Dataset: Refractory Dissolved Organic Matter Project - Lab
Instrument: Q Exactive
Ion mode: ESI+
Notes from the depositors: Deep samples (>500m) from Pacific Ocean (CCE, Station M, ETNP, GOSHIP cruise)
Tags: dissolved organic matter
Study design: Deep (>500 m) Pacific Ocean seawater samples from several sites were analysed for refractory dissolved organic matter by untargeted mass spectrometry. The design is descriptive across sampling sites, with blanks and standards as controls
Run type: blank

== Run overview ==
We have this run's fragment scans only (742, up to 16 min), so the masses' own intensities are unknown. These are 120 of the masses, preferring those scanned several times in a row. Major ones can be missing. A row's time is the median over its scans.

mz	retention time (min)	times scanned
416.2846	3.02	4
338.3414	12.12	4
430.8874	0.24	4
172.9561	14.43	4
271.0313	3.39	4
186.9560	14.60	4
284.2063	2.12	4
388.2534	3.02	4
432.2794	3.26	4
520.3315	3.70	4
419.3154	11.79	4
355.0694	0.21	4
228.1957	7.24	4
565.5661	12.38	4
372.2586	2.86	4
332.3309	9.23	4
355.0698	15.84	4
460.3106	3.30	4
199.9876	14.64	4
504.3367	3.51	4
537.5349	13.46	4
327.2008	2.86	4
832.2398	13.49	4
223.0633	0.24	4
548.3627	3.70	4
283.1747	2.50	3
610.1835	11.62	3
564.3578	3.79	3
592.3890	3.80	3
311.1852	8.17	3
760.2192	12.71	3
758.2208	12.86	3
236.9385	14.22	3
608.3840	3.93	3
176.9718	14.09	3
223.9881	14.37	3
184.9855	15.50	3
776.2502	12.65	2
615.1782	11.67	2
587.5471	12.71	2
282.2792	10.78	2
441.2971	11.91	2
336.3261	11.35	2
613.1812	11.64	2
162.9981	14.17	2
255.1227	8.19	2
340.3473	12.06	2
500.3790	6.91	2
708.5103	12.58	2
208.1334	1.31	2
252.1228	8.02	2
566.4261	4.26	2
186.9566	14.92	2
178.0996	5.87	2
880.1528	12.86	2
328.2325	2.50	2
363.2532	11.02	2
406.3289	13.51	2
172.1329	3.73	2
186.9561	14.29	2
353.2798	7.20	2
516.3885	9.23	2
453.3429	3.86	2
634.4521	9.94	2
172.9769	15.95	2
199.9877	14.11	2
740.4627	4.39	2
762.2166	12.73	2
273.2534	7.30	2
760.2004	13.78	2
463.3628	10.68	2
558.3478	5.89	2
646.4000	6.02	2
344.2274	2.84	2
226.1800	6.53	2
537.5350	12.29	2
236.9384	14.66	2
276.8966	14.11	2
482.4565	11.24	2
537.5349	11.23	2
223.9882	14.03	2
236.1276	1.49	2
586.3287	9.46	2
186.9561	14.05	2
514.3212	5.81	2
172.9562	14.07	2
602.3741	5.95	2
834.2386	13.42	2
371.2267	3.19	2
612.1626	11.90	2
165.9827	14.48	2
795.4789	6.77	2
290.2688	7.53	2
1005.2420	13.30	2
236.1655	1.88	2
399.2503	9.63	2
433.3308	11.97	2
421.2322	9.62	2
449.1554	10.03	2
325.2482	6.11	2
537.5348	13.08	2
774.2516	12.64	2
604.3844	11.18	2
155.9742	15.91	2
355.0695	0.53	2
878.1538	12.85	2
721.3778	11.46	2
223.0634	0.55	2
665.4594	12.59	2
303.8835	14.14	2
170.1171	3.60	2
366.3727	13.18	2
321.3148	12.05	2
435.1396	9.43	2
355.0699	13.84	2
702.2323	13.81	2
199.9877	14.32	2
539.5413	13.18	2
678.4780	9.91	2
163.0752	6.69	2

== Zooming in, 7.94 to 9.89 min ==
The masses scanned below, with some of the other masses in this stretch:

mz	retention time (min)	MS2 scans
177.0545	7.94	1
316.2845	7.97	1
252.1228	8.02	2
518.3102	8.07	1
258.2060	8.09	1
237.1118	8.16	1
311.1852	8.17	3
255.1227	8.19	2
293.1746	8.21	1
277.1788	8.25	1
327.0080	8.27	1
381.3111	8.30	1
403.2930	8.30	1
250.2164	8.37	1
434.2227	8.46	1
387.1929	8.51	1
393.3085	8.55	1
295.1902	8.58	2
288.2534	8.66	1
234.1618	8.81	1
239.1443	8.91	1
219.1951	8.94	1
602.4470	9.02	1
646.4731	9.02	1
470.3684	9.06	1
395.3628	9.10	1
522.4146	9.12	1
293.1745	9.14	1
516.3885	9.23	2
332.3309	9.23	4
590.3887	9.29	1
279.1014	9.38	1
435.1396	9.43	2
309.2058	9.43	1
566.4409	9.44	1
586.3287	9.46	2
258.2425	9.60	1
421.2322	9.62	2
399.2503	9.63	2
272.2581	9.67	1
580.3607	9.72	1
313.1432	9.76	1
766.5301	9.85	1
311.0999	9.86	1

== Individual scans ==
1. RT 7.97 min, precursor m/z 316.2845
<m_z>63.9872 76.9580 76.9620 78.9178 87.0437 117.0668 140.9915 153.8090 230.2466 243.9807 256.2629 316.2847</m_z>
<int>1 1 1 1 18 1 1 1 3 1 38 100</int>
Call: Precursor loses C2H4O2 to 256.2629. Fragments: 256.2629 C16H34NO+, 230.2466 C14H32NO+, 87.0437 C4H7O2+. [M+H]+ of C18H37NO3; a weak lead is 2-[dodecyl(2-hydroxyethyl)amino]ethyl acetate, CCCCCCCCCCCCN(CCO)CCOC(C)=O or something close to it.

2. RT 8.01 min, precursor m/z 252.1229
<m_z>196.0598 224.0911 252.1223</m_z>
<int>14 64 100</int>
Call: Precursor loses C2H4 to 224.0911, C4H8 to 196.0598. Likely CCOC(=O)c1cc(C(=O)OCC)c(C)nc1C (C13H17NO4, [M+H]+). Likely class: Pyridines and derivatives.
Chance of each structure for C13H17NO4 [M+H]+: CCOC(=O)c1cc(C(=O)OCC)c(C)nc1C 73%; diethyl 2-ethylpyridine-3,5-dicarboxylate, CCOC(=O)c1cnc(CC)c(C(=O)OCC)c1 8%; something else 19%

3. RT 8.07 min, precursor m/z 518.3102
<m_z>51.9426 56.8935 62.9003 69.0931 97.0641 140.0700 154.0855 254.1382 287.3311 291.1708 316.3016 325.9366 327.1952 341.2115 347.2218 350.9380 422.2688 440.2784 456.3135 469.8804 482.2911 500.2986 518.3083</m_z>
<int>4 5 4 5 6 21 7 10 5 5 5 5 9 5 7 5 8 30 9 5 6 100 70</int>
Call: Precursor loses H2O to 500.2986. Assigned ions: 500.2986 C29H42NO6+, 440.2784 C27H38NO4+, 422.2688 C27H36NO3+, 327.1952 C21H27O3+, 254.1382 C13H20NO4+, 140.0700 C7H10NO2+. Best ion formula, uncertain: C29H44NO7+.

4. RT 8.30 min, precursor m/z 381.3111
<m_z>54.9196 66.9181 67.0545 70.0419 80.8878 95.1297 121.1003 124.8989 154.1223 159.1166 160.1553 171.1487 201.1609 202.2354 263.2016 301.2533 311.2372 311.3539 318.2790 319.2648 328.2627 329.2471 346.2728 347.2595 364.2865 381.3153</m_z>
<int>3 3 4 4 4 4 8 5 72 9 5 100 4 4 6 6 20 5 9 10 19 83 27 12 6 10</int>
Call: Precursor loses H2O + NH3 to 346.2728. Fragment formulas: 171.1487 C9H19N2O+, 154.1223 C9H16NO+. Best ion formula, uncertain: C22H41N2O3+.

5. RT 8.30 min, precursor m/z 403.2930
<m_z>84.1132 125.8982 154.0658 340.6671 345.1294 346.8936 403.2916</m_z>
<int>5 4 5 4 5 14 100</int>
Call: Best ion formula, uncertain: C22H40N2NaO3+. This ion alone may not settle the call.

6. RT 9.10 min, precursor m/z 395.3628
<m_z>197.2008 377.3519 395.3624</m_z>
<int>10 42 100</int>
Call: Ion formula C24H47N2O2+; adduct and structure open.

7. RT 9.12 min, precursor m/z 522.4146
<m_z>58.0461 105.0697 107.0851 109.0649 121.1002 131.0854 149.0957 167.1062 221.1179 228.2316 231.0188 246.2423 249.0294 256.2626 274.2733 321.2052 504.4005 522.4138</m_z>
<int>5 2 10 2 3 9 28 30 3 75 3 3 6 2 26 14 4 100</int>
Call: Fragment formulas: 321.2052 C19H29O4+, 274.2733 C16H36NO2+, 228.2316 C14H30NO+, 167.1062 C10H15O2+, 149.0957 C10H13O+, 107.0851 C8H11+. Best ion formula, uncertain: C31H56NO5+.

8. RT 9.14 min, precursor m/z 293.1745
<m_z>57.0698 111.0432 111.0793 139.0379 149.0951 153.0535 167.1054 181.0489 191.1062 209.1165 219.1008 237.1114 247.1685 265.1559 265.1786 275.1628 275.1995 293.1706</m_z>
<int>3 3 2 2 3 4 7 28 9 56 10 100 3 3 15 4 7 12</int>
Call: C17H25O4+; most likely C17H24O4 as [M+H]+. No structure assigned.

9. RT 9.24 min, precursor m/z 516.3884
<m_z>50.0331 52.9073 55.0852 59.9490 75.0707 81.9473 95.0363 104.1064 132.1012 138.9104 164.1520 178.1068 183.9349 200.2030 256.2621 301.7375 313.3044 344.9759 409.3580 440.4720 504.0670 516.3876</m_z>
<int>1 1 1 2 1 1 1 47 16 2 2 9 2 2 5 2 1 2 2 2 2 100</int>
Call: Assigned product ions: 178.1068 C7H16NO4+, 132.1012 C6H14NO2+, 104.1064 C5H14NO+. [M+H]+ of C28H53NO7; a weak lead is LDGCC 18:1, CCCCCCCCC=CCCCCCCCC(=O)OCC(O)COC(OCC[N+](C)(C)C)C(=O)[O-] or something close to it.

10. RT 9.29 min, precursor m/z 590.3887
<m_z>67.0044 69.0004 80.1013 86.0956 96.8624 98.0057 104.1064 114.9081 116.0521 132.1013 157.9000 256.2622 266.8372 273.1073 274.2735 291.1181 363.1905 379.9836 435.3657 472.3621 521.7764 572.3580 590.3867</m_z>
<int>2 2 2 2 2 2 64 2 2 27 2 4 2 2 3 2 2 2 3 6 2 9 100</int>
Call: Low-mass fragments fit 132.1013 C6H14NO2+, 104.1064 C5H14NO+. Possible markers: 104.1064 (choline). Formula: undetermined. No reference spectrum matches.

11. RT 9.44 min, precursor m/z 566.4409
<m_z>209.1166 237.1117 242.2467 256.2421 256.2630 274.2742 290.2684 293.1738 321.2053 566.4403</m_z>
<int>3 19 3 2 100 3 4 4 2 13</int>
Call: Fragment formulas: 256.2630 C16H34NO+, 237.1117 C13H17O4+. Formula only (level 4): ion C33H60NO6+; adduct uncertain.

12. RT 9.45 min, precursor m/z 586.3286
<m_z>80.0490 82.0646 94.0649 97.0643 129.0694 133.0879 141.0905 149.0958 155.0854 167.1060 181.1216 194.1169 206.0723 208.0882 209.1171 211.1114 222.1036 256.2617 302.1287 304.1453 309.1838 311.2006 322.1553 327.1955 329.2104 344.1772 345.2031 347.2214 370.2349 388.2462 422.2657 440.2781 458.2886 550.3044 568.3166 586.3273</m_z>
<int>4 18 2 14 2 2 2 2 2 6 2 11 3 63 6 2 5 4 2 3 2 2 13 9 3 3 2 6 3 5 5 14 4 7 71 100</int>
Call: Precursor loses H2O to 568.3166. Low-mass fragments fit 97.0643 C6H9O+, 82.0646 C5H8N+, 80.0490 C5H6N+. Ranked ion formulas (unconfirmed): C33H49NO6P+ 0.80. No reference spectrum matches.

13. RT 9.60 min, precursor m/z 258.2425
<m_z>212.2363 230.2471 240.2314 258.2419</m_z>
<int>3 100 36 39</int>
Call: Assigned ions: 240.2314 C15H30NO+, 230.2471 C14H32NO+. C15H32NO2+; most likely C15H31NO2 as [M+H]+. No structure assigned.

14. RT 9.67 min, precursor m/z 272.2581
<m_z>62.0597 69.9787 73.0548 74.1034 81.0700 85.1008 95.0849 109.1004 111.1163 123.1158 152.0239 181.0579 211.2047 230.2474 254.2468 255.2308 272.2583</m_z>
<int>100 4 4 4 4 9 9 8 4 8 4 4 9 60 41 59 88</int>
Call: Assigned product ions: 255.2308 C16H31O2+, 254.2468 C16H32NO+, 230.2474 C14H32NO+, 62.0597 C2H8NO+. [M+H]+ of NAE 14:0, C16H33NO2 (rule-based lipid annotation).

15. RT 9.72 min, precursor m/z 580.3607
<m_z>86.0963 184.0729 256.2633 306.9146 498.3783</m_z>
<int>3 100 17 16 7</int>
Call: Assigned product ions: 498.3783 C28H52NO6+, 256.2633 C16H34NO+, 184.0729 C5H15NO4P+. Best ion formula, uncertain: C28H55NO9P+. Likely class: Glycerophospholipids.

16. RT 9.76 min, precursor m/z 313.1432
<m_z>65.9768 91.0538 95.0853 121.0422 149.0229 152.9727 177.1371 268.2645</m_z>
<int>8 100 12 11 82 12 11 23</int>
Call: Fragments: 149.0229 C8H5O3+, 91.0538 C7H7+. Benzyl butyl phthalate, CCCCOC(=O)c1ccccc1C(=O)OCc1ccccc1 or a close isomer (C19H20O4, [M+H]+). Likely class: Benzene and substituted derivatives.

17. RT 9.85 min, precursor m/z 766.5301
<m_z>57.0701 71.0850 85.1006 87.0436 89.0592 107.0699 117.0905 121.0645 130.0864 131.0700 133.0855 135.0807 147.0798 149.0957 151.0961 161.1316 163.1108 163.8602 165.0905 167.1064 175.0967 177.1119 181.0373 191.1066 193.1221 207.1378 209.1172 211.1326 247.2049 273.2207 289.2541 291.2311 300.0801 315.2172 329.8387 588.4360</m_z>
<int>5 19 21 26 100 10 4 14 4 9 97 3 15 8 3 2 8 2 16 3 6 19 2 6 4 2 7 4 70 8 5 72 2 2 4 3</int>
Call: Peaks explained: 133.0855 C6H13O3+, 89.0592 C4H9O2+. [M+NH4]+ of C39H72O13; a weak lead is CCCCCCCCCc1ccc(OCCOCCOCCOCCOCCOCCOCCOCCOCCOCCOCCOCCO)cc1 or something close to it.
Chance of each structure for C39H72O13 [M+NH4]+: CCCCCCCCCc1ccc(OCCOCCOCCOCCOCCOCCOCCOCCOCCOCCOCCOCCO)cc1 33%; CCCCCCC(C)(C)c1ccc(OCCOCCOCCOCCOCCOCCOCCOCCOCCOCCOCCOCCO)cc1 4%; something else 63%

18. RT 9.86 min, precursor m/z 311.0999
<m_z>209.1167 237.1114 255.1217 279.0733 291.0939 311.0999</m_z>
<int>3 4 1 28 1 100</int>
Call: Precursor loses CH4O to 279.0733. Ranked ion formulas (unconfirmed): C15H16N2NaO4+ 0.11; C10H20N2O7P+ 0.09. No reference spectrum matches.

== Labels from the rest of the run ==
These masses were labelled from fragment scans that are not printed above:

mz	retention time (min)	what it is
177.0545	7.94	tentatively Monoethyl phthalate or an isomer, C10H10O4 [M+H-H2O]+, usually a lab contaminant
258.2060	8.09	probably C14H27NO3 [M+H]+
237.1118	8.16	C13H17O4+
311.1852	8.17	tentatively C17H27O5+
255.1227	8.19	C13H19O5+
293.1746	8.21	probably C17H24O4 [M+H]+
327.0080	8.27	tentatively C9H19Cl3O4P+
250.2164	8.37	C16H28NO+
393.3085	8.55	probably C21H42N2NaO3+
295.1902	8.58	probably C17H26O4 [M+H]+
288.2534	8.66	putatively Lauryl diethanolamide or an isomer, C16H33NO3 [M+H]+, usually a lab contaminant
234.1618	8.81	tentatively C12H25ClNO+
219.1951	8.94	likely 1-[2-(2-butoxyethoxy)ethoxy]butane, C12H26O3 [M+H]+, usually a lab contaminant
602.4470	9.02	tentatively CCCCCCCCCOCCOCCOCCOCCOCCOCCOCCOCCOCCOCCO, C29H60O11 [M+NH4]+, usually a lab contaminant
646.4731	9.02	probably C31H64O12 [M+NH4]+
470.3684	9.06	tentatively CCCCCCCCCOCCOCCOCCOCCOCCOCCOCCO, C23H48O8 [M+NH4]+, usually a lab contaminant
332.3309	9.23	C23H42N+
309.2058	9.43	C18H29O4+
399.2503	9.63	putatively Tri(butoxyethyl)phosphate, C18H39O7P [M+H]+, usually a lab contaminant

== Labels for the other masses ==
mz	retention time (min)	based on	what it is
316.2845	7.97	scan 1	tentatively 2-[dodecyl(2-hydroxyethyl)amino]ethyl acetate or an isomer, C18H37NO3 [M+H]+, usually a lab contaminant
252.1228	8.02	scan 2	likely CCOC(=O)c1cc(C(=O)OCC)c(C)nc1C, C13H17NO4 [M+H]+
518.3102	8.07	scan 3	tentatively C29H44NO7+
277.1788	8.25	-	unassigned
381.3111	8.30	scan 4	tentatively C22H41N2O3+
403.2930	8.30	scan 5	tentatively C22H40N2NaO3+
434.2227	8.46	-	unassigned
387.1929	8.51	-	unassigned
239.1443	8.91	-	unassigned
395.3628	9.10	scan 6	C24H47N2O2+
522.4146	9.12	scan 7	tentatively C31H56NO5+
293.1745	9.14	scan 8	probably C17H24O4 [M+H]+
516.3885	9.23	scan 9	tentatively LDGCC 18:1 or an isomer, C28H53NO7 [M+H]+
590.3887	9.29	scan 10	unassigned
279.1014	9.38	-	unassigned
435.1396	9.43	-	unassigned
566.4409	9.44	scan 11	C33H60NO6+
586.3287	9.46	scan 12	unassigned
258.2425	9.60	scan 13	probably C15H31NO2 [M+H]+
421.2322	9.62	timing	probably [M+Na]+ of the molecule that gives 399.2503 (putatively Tri(butoxyethyl)phosphate), usually a lab contaminant
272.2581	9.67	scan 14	NAE 14:0, C16H33NO2 [M+H]+
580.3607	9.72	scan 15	tentatively C28H55NO9P+
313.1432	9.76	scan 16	Benzyl butyl phthalate or an isomer, C19H20O4 [M+H]+, usually a lab contaminant
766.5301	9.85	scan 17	tentatively CCCCCCCCCc1ccc(OCCOCCOCCOCCOCCOCCOCCOCCOCCOCCOCCOCCO)cc1 or an isomer, C39H72O13 [M+NH4]+, usually a lab contaminant
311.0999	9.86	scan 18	unassigned

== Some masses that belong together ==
- At 9.63 min, 2 masses probably come from one molecule, putatively Tri(butoxyethyl)phosphate (C18H39O7P), usually a lab contaminant: 399.2503 [M+H]+ and 421.2322 [M+Na]+.